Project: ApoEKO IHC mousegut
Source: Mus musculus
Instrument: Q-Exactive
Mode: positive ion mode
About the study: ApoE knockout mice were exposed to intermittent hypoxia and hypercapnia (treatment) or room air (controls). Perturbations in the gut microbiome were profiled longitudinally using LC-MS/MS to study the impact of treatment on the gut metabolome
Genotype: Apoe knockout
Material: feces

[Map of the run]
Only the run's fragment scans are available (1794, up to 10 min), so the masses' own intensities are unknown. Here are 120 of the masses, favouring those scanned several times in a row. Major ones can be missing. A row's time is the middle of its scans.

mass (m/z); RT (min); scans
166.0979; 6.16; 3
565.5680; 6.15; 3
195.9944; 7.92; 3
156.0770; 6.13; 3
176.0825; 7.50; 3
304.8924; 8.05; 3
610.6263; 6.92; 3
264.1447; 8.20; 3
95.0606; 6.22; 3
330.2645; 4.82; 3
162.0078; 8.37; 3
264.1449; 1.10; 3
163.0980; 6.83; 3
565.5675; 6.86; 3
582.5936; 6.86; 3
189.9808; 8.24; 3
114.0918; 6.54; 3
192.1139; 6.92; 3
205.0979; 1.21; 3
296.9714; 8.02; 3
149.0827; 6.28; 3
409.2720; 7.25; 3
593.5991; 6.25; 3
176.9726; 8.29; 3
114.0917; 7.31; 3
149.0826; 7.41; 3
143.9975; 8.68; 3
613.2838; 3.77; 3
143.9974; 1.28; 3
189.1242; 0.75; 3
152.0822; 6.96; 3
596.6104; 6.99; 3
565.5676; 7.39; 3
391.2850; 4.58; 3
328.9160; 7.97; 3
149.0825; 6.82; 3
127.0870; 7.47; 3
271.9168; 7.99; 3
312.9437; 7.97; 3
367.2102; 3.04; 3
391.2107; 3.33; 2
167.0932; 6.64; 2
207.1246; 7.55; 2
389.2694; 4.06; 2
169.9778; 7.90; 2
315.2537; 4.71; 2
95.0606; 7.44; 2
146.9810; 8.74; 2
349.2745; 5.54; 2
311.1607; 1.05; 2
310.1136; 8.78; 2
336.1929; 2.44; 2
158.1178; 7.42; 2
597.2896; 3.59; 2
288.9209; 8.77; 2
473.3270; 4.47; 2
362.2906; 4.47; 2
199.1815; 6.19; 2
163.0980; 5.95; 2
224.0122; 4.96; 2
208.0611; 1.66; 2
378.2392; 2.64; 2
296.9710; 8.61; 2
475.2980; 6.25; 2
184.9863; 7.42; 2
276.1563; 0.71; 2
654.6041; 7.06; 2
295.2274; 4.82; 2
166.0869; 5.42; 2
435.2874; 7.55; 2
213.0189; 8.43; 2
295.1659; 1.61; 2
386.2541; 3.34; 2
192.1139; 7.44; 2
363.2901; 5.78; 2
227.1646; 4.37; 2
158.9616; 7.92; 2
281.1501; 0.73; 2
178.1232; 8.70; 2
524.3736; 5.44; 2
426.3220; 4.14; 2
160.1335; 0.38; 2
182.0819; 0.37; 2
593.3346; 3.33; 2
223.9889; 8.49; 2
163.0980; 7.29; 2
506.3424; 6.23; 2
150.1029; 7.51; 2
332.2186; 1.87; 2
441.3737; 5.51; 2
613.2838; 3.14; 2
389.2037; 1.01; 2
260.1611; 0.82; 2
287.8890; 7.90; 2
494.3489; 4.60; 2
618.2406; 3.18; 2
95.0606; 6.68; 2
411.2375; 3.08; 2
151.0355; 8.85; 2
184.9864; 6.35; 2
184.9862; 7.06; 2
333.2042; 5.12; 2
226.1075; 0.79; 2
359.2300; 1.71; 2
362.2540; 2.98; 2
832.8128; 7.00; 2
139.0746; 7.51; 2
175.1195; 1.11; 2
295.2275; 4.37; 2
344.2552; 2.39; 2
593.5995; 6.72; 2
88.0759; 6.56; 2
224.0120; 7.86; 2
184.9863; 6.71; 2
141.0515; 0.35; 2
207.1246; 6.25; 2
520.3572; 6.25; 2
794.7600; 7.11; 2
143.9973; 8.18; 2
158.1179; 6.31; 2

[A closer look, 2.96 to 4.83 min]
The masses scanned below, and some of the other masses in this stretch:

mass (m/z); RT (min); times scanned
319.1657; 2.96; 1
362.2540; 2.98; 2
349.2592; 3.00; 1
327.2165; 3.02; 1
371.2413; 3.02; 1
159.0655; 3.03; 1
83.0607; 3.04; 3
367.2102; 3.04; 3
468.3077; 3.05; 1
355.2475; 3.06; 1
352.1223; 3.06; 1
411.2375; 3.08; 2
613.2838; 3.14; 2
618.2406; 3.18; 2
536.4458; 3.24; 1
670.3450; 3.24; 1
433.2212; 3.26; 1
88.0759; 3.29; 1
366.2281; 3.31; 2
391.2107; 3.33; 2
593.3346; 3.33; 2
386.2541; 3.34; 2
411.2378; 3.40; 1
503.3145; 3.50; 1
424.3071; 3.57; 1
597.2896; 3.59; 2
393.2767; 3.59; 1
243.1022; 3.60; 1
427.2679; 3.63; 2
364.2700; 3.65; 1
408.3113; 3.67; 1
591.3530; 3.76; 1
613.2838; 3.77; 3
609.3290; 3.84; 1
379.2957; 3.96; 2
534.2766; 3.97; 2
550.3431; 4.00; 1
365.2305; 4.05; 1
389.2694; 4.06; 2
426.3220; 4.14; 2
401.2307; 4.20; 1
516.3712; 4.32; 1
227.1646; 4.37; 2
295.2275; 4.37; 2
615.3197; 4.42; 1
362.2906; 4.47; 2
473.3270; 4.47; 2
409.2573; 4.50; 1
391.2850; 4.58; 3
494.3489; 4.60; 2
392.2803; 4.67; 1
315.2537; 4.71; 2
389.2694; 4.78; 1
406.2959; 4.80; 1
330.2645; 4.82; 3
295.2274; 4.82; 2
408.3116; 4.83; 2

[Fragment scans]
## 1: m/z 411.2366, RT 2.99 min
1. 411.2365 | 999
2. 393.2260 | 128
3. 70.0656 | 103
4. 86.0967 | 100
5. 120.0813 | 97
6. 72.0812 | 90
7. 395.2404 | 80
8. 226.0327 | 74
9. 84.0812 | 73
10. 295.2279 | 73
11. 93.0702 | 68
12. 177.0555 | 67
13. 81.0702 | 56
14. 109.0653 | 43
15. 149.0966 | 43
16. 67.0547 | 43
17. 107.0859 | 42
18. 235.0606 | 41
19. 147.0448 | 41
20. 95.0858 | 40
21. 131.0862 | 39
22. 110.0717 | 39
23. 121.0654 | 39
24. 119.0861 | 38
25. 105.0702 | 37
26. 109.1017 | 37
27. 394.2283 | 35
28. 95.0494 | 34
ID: Losses from the precursor: H2O to 393.2260. Low-mass fragments fit 149.0966 C10H13O+, 131.0862 C10H11+, 121.0654 C8H9O+, 120.0813 C8H10N+, 119.0861 C9H11+, 110.0717 C5H8N3+, 109.1017 C8H13+, 109.0653 C7H9O+, 107.0859 C8H11+, 105.0702 C8H9+, 95.0858 C7H11+, 95.0494 C6H7O+, 93.0702 C7H9+, 86.0967 C5H12N+, 84.0812 C5H10N+, 81.0702 C6H9+, 72.0812 C4H10N+, 70.0656 C4H8N+, 67.0547 C5H7+.

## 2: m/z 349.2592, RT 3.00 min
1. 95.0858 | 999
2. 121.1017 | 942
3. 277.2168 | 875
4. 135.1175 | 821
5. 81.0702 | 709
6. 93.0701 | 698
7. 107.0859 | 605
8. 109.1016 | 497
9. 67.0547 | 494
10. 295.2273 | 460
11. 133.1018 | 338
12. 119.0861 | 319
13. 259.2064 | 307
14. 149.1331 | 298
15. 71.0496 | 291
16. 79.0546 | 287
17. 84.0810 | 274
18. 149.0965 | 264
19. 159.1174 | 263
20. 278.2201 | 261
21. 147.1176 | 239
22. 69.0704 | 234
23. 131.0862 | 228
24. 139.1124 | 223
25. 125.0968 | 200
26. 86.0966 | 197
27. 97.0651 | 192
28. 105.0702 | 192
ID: Losses from the precursor: 3 H2O to 295.2273. Low-mass fragments fit 149.1331 C11H17+, 149.0965 C10H13O+, 147.1176 C11H15+, 139.1124 C9H15O+, 135.1175 C10H15+, 133.1018 C10H13+, 131.0862 C10H11+, 125.0968 C8H13O+, 121.1017 C9H13+, 119.0861 C9H11+, 109.1016 C8H13+, 107.0859 C8H11+, 105.0702 C8H9+, 97.0651 C6H9O+, 95.0858 C7H11+, 93.0701 C7H9+, 86.0966 C5H12N+, 84.0810 C5H10N+, 81.0702 C6H9+, 79.0546 C6H7+, 71.0496 C4H7O+, 69.0704 C5H9+, 67.0547 C5H7+.

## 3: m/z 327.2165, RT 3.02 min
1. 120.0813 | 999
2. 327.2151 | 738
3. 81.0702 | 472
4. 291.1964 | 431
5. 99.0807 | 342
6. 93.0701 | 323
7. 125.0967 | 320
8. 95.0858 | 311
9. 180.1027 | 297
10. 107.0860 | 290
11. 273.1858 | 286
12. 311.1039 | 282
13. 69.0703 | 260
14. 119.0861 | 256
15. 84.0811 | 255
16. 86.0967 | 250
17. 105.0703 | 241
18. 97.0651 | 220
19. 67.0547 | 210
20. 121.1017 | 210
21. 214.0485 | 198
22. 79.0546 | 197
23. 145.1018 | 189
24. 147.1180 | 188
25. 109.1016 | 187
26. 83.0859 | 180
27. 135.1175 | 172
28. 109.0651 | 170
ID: Losses from the precursor: 2 H2O to 291.1964, 3 H2O to 273.1858. Low-mass fragments fit 145.1018 C11H13+, 135.1175 C10H15+, 125.0967 C8H13O+, 121.1017 C9H13+, 120.0813 C8H10N+, 119.0861 C9H11+, 109.1016 C8H13+, 109.0651 C7H9O+, 107.0860 C8H11+, 105.0703 C8H9+, 99.0807 C6H11O+, 97.0651 C6H9O+, 95.0858 C7H11+, 93.0701 C7H9+, 86.0967 C5H12N+, 84.0811 C5H10N+, 83.0859 C6H11+, 81.0702 C6H9+, 79.0546 C6H7+, 69.0703 C5H9+, 67.0547 C5H7+.

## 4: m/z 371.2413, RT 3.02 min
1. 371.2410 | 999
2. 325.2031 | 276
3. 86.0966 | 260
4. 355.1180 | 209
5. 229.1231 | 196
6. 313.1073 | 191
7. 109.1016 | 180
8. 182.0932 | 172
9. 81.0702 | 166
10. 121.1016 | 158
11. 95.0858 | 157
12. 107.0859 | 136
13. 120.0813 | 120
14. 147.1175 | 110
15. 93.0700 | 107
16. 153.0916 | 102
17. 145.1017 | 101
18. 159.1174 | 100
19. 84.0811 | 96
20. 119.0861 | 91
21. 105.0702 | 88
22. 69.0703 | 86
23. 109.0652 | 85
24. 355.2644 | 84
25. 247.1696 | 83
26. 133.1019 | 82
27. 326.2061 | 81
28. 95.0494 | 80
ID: Low-mass fragments fit 159.1174 C12H15+, 153.0916 C9H13O2+, 147.1175 C11H15+, 145.1017 C11H13+, 133.1019 C10H13+, 121.1016 C9H13+, 120.0813 C8H10N+, 119.0861 C9H11+, 109.1016 C8H13+, 109.0652 C7H9O+, 107.0859 C8H11+, 105.0702 C8H9+, 95.0858 C7H11+, 95.0494 C6H7O+, 93.0700 C7H9+, 86.0966 C5H12N+, 84.0811 C5H10N+, 81.0702 C6H9+, 69.0703 C5H9+.

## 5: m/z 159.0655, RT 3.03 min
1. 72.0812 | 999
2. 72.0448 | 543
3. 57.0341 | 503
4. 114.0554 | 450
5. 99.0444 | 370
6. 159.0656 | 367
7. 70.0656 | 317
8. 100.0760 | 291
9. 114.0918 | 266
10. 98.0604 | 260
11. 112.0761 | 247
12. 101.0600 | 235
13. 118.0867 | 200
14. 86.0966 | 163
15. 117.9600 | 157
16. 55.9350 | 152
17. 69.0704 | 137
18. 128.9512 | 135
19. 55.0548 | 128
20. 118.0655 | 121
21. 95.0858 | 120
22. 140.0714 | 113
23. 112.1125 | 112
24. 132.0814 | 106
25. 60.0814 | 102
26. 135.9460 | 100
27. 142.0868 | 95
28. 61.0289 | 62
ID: Losses from the precursor: C2H4O2 to 99.0444. Low-mass fragments fit 114.0554 C5H8NO2+, 101.0600 C5H9O2+, 99.0444 C5H7O2+, 98.0604 C5H8NO+, 69.0704 C5H9+, 61.0289 C2H5O2+, 57.0341 C3H5O+, 55.0548 C4H7+.

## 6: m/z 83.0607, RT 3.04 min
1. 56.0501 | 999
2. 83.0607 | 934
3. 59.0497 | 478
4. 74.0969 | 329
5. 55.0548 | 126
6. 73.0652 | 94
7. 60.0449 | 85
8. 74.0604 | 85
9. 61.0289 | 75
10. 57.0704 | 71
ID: Tentatively Fomepizole, Cc1cn[nH]c1 (C4H6N2, [M+H]+). Likely class: Azoles.
Assigned peaks: 56.0501 = C3H6N+ (loss of HCN); 83.0607 = precursor
Chance of each structure for C4H6N2 [M+H]+: Fomepizole, Cc1cn[nH]c1 63%; 4-methylimidazole, Cc1cnc[nH]1 6%; none of these 31%

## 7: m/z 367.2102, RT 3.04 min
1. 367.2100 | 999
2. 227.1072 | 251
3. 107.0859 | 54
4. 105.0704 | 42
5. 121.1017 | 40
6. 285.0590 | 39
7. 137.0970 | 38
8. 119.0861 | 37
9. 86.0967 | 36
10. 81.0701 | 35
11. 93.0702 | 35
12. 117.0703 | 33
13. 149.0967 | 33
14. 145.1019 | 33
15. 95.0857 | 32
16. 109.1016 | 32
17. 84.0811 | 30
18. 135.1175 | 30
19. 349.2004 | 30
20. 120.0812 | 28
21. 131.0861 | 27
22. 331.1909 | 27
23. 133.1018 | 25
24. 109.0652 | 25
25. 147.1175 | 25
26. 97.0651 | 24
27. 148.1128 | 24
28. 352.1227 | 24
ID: Losses from the precursor: H2O to 349.2004. Low-mass fragments fit 149.0967 C10H13O+, 148.1128 C10H14N+, 147.1175 C11H15+, 145.1019 C11H13+, 137.0970 C9H13O+, 135.1175 C10H15+, 133.1018 C10H13+, 131.0861 C10H11+, 121.1017 C9H13+, 120.0812 C8H10N+, 119.0861 C9H11+, 117.0703 C9H9+, 109.1016 C8H13+, 109.0652 C7H9O+, 107.0859 C8H11+, 105.0704 C8H9+, 97.0651 C6H9O+, 95.0857 C7H11+, 93.0702 C7H9+, 86.0967 C5H12N+, 84.0811 C5H10N+, 81.0701 C6H9+.

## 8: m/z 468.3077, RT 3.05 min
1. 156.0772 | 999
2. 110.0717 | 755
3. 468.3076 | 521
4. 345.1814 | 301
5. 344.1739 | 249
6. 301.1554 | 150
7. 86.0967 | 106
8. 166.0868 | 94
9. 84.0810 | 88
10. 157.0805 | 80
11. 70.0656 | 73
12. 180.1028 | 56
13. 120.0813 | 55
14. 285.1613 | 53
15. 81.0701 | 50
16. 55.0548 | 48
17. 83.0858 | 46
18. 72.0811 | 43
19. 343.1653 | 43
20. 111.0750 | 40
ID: Ion C24H42N3O6+, likely [M+H]+ of C24H41N3O6; structure open. A better scan would help confirm this.
Assigned peaks: 55.0548 = C4H7+; 70.0656 = C4H8N+; 72.0811 = C4H10N+; 81.0701 = C6H9+; 83.0858 = C6H11+; 84.0810 = C5H10N+; 86.0967 = C5H12N+; 110.0717 = C5H8N3+; 120.0813 = C8H10N+; 156.0772 = C6H10N3O2+; 166.0868 = C9H12NO2+; 180.1028 = C10H14NO2+; 468.3076 = precursor

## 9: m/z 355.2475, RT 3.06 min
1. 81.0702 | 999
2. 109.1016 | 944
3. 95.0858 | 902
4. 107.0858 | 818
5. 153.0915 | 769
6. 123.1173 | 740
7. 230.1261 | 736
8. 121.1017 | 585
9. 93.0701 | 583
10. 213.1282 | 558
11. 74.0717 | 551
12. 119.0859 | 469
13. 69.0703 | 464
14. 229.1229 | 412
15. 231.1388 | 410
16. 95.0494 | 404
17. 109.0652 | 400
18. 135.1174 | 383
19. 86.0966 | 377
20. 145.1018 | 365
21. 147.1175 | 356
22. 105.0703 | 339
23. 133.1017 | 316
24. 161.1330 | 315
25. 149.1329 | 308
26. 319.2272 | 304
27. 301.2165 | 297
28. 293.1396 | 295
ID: Losses from the precursor: 2 H2O to 319.2272, 3 H2O to 301.2165. Low-mass fragments fit 161.1330 C12H17+, 153.0915 C9H13O2+, 149.1329 C11H17+, 147.1175 C11H15+, 145.1018 C11H13+, 135.1174 C10H15+, 133.1017 C10H13+, 123.1173 C9H15+, 121.1017 C9H13+, 119.0859 C9H11+, 109.1016 C8H13+, 109.0652 C7H9O+, 107.0858 C8H11+, 105.0703 C8H9+, 95.0858 C7H11+, 95.0494 C6H7O+, 93.0701 C7H9+, 86.0966 C5H12N+, 81.0702 C6H9+, 74.0717 C2H8N3+, 69.0703 C5H9+.

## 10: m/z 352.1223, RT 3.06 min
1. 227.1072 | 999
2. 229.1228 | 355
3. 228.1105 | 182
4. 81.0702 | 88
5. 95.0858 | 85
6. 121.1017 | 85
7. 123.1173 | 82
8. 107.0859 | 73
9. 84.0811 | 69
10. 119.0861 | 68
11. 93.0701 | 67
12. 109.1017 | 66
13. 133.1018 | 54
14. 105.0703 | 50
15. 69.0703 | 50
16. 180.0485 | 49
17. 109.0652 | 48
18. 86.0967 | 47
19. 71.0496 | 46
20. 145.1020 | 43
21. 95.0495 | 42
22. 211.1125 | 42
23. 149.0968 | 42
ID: Ranked ion formulas (unconfirmed): C17H22NO5S+, score 0.84. The first would be C17H21NO5S as [M+H]+. Assuming C17H22NO5S+: fragments: 229.1228 C15H17O2+, 227.1072 C15H15O2+, 211.1125 C15H15O+, 180.0485 C9H10NOS+, 149.0968 C10H13O+, 145.1020 C11H13+, 133.1018 C10H13+, 123.1173 C9H15+, 121.1017 C9H13+, 119.0861 C9H11+, 109.1017 C8H13+, 109.0652 C7H9O+, 107.0859 C8H11+, 105.0703 C8H9+, 95.0858 C7H11+, 95.0495 C6H7O+, 93.0701 C7H9+, 86.0967 C5H12N+, 84.0811 C5H10N+, 81.0702 C6H9+, 71.0496 C4H7O+, 69.0703 C5H9+.

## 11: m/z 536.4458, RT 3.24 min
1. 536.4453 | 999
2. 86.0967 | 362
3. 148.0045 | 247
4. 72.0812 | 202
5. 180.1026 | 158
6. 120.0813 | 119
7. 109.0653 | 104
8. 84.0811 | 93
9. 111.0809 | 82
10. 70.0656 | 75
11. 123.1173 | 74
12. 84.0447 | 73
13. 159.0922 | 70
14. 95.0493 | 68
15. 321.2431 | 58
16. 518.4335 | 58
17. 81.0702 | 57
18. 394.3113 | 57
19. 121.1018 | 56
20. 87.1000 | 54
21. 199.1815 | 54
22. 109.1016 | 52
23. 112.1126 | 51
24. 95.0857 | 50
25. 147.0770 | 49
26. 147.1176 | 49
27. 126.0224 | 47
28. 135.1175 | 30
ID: Low-mass fragments fit 159.0922 C10H11N2+, 147.1176 C11H15+, 147.0770 C5H11N2O3+, 135.1175 C10H15+, 123.1173 C9H15+, 121.1018 C9H13+, 120.0813 C8H10N+, 112.1126 C7H14N+, 111.0809 C7H11O+, 109.1016 C8H13+, 109.0653 C7H9O+, 95.0857 C7H11+, 95.0493 C6H7O+, 86.0967 C5H12N+, 84.0811 C5H10N+, 84.0447 C4H6NO+, 81.0702 C6H9+, 72.0812 C4H10N+, 70.0656 C4H8N+.

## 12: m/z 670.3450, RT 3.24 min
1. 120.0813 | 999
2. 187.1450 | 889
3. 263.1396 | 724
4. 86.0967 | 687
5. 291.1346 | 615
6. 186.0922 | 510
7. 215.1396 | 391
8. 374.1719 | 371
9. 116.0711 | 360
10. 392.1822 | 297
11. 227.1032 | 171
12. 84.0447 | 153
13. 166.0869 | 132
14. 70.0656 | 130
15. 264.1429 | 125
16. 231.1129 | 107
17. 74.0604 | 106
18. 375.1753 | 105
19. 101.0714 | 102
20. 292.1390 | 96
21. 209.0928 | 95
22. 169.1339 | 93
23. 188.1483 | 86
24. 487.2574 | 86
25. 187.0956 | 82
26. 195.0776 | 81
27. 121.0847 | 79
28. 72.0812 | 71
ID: Low-mass fragments fit 169.1339 C9H17N2O+, 166.0869 C9H12NO2+, 120.0813 C8H10N+, 116.0711 C5H10NO2+, 101.0714 C4H9N2O+, 86.0967 C5H12N+, 84.0447 C4H6NO+, 74.0604 C3H8NO+, 72.0812 C4H10N+, 70.0656 C4H8N+.

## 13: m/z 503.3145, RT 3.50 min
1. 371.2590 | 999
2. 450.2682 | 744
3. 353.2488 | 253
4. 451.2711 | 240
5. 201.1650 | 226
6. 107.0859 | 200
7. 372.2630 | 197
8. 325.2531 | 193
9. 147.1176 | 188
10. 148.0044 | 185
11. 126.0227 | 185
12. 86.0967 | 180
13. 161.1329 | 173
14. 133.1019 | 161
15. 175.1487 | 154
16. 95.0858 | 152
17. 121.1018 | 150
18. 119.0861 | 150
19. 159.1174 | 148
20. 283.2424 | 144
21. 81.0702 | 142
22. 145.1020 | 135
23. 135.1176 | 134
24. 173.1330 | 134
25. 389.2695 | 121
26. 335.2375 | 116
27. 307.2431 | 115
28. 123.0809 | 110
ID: [M+NH4]+ of C25H43NO6S; a weak lead is CC(CC(=O)NCCS(=O)(=O)O)C1CCC2C3C(O)CC4CC(O)CCC4(C)C3CCC12C or something close to it.
Assigned peaks: 81.0702 = C6H9+; 86.0967 = C5H12N+; 95.0858 = C7H11+; 107.0859 = C8H11+; 119.0861 = C9H11+; 121.1018 = C9H13+; 123.0809 = C8H11O+; 126.0227 = C2H8NO3S+; 133.1019 = C10H13+; 135.1176 = C10H15+; 145.1020 = C11H13+; 147.1176 = C11H15+; 159.1174 = C12H15+; 161.1329 = C12H17+; 173.1330 = C13H17+; 175.1487 = C13H19+; 201.1650 = C15H21+; 325.2531 = C23H33O+; 371.2590 = C24H35O3+; 389.2695 = C24H37O4+; 450.2682 = C25H40NO4S+ (loss of 2 H2O + NH3)

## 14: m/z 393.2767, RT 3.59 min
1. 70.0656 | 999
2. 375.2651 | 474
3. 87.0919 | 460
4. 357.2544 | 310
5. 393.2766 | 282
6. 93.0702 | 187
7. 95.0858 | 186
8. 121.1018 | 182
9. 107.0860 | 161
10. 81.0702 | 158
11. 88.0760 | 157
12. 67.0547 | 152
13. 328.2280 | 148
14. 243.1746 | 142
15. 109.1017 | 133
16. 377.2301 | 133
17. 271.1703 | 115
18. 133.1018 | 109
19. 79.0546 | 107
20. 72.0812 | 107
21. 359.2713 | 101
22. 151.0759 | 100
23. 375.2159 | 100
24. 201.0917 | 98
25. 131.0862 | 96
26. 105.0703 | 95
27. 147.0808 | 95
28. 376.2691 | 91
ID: Ion C22H37N2O4+, likely [M+H]+ of C22H36N2O4; structure open.
Assigned peaks: 67.0547 = C5H7+; 70.0656 = C4H8N+; 72.0812 = C4H10N+; 79.0546 = C6H7+; 81.0702 = C6H9+; 87.0919 = C4H11N2+; 88.0760 = C4H10NO+; 93.0702 = C7H9+; 95.0858 = C7H11+; 105.0703 = C8H9+; 107.0860 = C8H11+; 109.1017 = C8H13+; 121.1018 = C9H13+; 131.0862 = C10H11+; 133.1018 = C10H13+; 147.0808 = C10H11O+; 151.0759 = C9H11O2+; 201.0917 = C13H13O2+; 243.1746 = C17H23O+; 328.2280 = C21H30NO2+; 357.2544 = C22H33N2O2+ (loss of 2 H2O); 375.2651 = C22H35N2O3+ (loss of H2O); 393.2766 = precursor

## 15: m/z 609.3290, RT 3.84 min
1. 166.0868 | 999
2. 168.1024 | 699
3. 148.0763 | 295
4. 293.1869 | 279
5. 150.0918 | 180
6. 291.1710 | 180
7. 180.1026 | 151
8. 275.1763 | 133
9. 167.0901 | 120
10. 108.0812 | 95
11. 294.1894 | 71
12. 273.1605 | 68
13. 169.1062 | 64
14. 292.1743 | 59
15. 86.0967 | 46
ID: Ion C33H45N4O7+, likely [M+H]+ of C33H44N4O7; structure open.
Assigned peaks: 86.0967 = C5H12N+; 108.0812 = C7H10N+; 148.0763 = C9H10NO+; 150.0918 = C9H12NO+; 166.0868 = C9H12NO2+; 168.1024 = C9H14NO2+; 180.1026 = C10H14NO2+; 273.1605 = C16H21N2O2+; 275.1763 = C16H23N2O2+; 291.1710 = C16H23N2O3+; 293.1869 = C16H25N2O3+
Chance of each structure for C33H44N4O7 [M+H]+: CCC1=C(C)C(Cc2[nH]c(Cc3[nH]c(CC4NC(=O)C(C)=C4CCO)c(C)c3CCC(=O)O)c(CCC(=O)O)c2C)NC1=O 10%; none of these 90%

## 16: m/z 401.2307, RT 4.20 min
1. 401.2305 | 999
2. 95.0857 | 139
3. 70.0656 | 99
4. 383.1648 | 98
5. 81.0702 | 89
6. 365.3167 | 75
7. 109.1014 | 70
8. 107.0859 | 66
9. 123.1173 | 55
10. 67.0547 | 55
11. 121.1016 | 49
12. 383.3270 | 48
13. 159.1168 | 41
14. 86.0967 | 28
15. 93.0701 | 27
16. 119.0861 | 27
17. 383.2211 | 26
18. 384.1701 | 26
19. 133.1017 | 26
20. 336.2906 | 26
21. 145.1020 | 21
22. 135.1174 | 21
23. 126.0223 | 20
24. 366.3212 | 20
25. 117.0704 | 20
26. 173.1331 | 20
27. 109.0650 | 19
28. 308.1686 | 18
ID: Losses from the precursor: H2O to 383.2211. Low-mass fragments fit 173.1331 C13H17+, 159.1168 C12H15+, 145.1020 C11H13+, 135.1174 C10H15+, 133.1017 C10H13+, 123.1173 C9H15+, 121.1016 C9H13+, 119.0861 C9H11+, 117.0704 C9H9+, 109.1014 C8H13+, 109.0650 C7H9O+, 107.0859 C8H11+, 95.0857 C7H11+, 93.0701 C7H9+, 86.0967 C5H12N+, 81.0702 C6H9+, 70.0656 C4H8N+, 67.0547 C5H7+.

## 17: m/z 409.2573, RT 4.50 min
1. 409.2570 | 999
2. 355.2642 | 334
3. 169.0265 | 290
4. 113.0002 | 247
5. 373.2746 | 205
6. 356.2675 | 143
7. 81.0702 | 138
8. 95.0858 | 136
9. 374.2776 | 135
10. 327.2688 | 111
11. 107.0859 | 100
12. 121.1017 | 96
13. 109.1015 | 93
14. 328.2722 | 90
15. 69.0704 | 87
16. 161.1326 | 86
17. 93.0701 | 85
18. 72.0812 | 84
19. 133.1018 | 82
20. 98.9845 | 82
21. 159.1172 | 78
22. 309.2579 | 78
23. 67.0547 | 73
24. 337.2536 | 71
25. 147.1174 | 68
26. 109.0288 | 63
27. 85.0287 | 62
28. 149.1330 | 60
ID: Ion C21H38NaO6+, likely [M+Na]+ of C21H38O6; structure open. This ion alone may not settle the call.
Assigned peaks: 67.0547 = C5H7+; 69.0704 = C5H9+; 81.0702 = C6H9+; 85.0287 = C4H5O2+; 93.0701 = C7H9+; 95.0858 = C7H11+; 107.0859 = C8H11+; 109.0288 = C6H5O2+; 109.1015 = C8H13+; 121.1017 = C9H13+; 133.1018 = C10H13+; 147.1174 = C11H15+; 149.1330 = C11H17+; 159.1172 = C12H15+; 161.1326 = C12H17+; 409.2570 = precursor

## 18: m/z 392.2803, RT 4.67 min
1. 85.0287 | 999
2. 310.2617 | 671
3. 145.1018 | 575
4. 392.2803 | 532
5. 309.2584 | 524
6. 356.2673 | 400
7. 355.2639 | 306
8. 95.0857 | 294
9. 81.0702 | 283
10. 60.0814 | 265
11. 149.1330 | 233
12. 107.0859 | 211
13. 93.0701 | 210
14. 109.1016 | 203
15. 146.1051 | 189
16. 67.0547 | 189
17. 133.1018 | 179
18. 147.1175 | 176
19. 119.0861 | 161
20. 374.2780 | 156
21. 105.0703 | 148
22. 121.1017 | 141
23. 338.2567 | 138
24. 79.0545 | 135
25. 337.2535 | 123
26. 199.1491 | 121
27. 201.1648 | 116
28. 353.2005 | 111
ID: Ion formula C23H38NO4+; adduct and structure open.
Assigned peaks: 60.0814 = C3H10N+; 67.0547 = C5H7+; 79.0545 = C6H7+; 81.0702 = C6H9+; 85.0287 = C4H5O2+; 93.0701 = C7H9+; 95.0857 = C7H11+; 105.0703 = C8H9+; 107.0859 = C8H11+; 109.1016 = C8H13+; 119.0861 = C9H11+; 121.1017 = C9H13+; 133.1018 = C10H13+; 145.1018 = C11H13+; 147.1175 = C11H15+; 149.1330 = C11H17+; 199.1491 = C15H19+; 201.1648 = C15H21+; 392.2803 = precursor

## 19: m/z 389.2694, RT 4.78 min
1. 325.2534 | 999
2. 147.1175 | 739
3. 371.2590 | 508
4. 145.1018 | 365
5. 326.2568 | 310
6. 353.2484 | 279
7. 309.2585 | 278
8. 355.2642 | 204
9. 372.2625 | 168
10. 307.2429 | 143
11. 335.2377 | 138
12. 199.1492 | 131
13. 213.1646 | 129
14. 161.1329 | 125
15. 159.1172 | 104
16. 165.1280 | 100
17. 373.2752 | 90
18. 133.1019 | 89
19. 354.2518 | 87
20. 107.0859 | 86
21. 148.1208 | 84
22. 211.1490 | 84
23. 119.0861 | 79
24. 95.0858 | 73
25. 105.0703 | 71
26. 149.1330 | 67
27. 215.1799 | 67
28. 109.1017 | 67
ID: Ion formula C24H37O4+; adduct and structure open.
Assigned peaks: 95.0858 = C7H11+; 105.0703 = C8H9+; 107.0859 = C8H11+; 109.1017 = C8H13+; 119.0861 = C9H11+; 133.1019 = C10H13+; 145.1018 = C11H13+; 147.1175 = C11H15+; 149.1330 = C11H17+; 159.1172 = C12H15+; 161.1329 = C12H17+; 165.1280 = C11H17O+; 199.1492 = C15H19+; 211.1490 = C16H19+; 213.1646 = C16H21+; 215.1799 = C16H23+; 307.2429 = C23H31+; 309.2585 = C23H33+ (loss of CH4O4); 325.2534 = C23H33O+ (loss of CH2O2 + H2O); 335.2377 = C24H31O+ (loss of 3 H2O); 353.2484 = C24H33O2+ (loss of 2 H2O); 371.2590 = C24H35O3+ (loss of H2O)

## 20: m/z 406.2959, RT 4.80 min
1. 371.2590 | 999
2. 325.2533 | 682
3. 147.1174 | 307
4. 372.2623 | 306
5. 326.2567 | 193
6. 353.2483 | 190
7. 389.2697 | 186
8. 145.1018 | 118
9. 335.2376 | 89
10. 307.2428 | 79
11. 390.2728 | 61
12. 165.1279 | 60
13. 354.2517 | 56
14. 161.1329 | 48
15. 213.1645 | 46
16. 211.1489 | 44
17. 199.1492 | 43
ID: Ion formula C24H40NO4+; adduct and structure open.
Assigned peaks: 145.1018 = C11H13+; 147.1174 = C11H15+; 161.1329 = C12H17+; 165.1279 = C11H17O+; 199.1492 = C15H19+; 211.1489 = C16H19+; 213.1645 = C16H21+; 307.2428 = C23H31+; 325.2533 = C23H33O+; 335.2376 = C24H31O+; 353.2483 = C24H33O2+ (loss of 2 H2O + NH3); 371.2590 = C24H35O3+ (loss of H2O + NH3); 389.2697 = C24H37O4+ (loss of NH3)

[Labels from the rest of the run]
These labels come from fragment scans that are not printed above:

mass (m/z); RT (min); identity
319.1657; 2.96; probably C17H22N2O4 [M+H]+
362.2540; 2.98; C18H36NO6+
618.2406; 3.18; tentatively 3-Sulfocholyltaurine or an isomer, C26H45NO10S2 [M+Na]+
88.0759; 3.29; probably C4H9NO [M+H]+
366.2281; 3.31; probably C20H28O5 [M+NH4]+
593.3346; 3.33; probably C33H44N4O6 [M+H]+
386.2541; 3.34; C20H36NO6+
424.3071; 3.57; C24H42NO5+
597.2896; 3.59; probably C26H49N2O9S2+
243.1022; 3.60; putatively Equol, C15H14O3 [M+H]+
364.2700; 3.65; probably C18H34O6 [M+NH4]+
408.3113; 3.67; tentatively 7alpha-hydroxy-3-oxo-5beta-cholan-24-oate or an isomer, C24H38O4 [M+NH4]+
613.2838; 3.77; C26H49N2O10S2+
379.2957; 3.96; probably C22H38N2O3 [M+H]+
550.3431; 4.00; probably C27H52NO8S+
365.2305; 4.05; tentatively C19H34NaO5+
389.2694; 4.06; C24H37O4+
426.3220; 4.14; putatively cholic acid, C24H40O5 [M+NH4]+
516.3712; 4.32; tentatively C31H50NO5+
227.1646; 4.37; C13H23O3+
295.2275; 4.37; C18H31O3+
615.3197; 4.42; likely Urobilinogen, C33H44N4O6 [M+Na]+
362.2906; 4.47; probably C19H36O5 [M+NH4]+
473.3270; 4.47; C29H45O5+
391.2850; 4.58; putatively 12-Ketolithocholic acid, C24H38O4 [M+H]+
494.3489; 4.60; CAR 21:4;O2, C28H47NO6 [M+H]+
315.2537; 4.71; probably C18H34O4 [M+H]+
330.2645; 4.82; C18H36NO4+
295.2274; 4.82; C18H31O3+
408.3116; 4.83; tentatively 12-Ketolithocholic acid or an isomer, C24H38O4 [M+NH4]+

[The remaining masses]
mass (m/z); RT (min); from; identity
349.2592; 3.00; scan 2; unassigned
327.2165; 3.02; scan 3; unassigned
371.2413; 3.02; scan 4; unassigned
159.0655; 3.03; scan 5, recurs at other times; unassigned (perhaps background, or a peak's tail)
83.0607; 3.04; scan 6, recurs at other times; tentatively Fomepizole, C4H6N2 [M+H]+ (perhaps background, or a peak's tail)
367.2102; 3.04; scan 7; unassigned
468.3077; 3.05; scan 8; probably C24H41N3O6 [M+H]+
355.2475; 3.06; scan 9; unassigned
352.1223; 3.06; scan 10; unassigned
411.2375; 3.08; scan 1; unassigned
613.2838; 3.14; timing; probably [M+NH4]+ of the molecule that gives 618.2406 (tentatively 3-Sulfocholyltaurine or an isomer)
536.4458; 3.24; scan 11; unassigned
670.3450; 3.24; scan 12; unassigned
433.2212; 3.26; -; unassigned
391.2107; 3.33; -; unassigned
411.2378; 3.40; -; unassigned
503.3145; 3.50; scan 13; tentatively CC(CC(=O)NCCS(=O)(=O)O)C1CCC2C3C(O)CC4CC(O)CCC4(C)C3CCC12C or an isomer, C25H43NO6S [M+NH4]+
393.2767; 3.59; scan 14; probably C22H36N2O4 [M+H]+
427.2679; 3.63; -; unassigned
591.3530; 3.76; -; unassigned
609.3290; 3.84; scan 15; probably C33H44N4O7 [M+H]+
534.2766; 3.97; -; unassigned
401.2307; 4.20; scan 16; unassigned
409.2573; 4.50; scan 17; probably C21H38O6 [M+Na]+
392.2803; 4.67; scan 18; C23H38NO4+
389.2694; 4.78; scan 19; C24H37O4+
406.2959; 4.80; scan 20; C24H40NO4+

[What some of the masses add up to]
- At 3.18 min, 2 masses probably come from one molecule, tentatively 3-Sulfocholyltaurine or an isomer (C26H45NO10S2): 618.2406 [M+Na]+ and 613.2838 [M+NH4]+.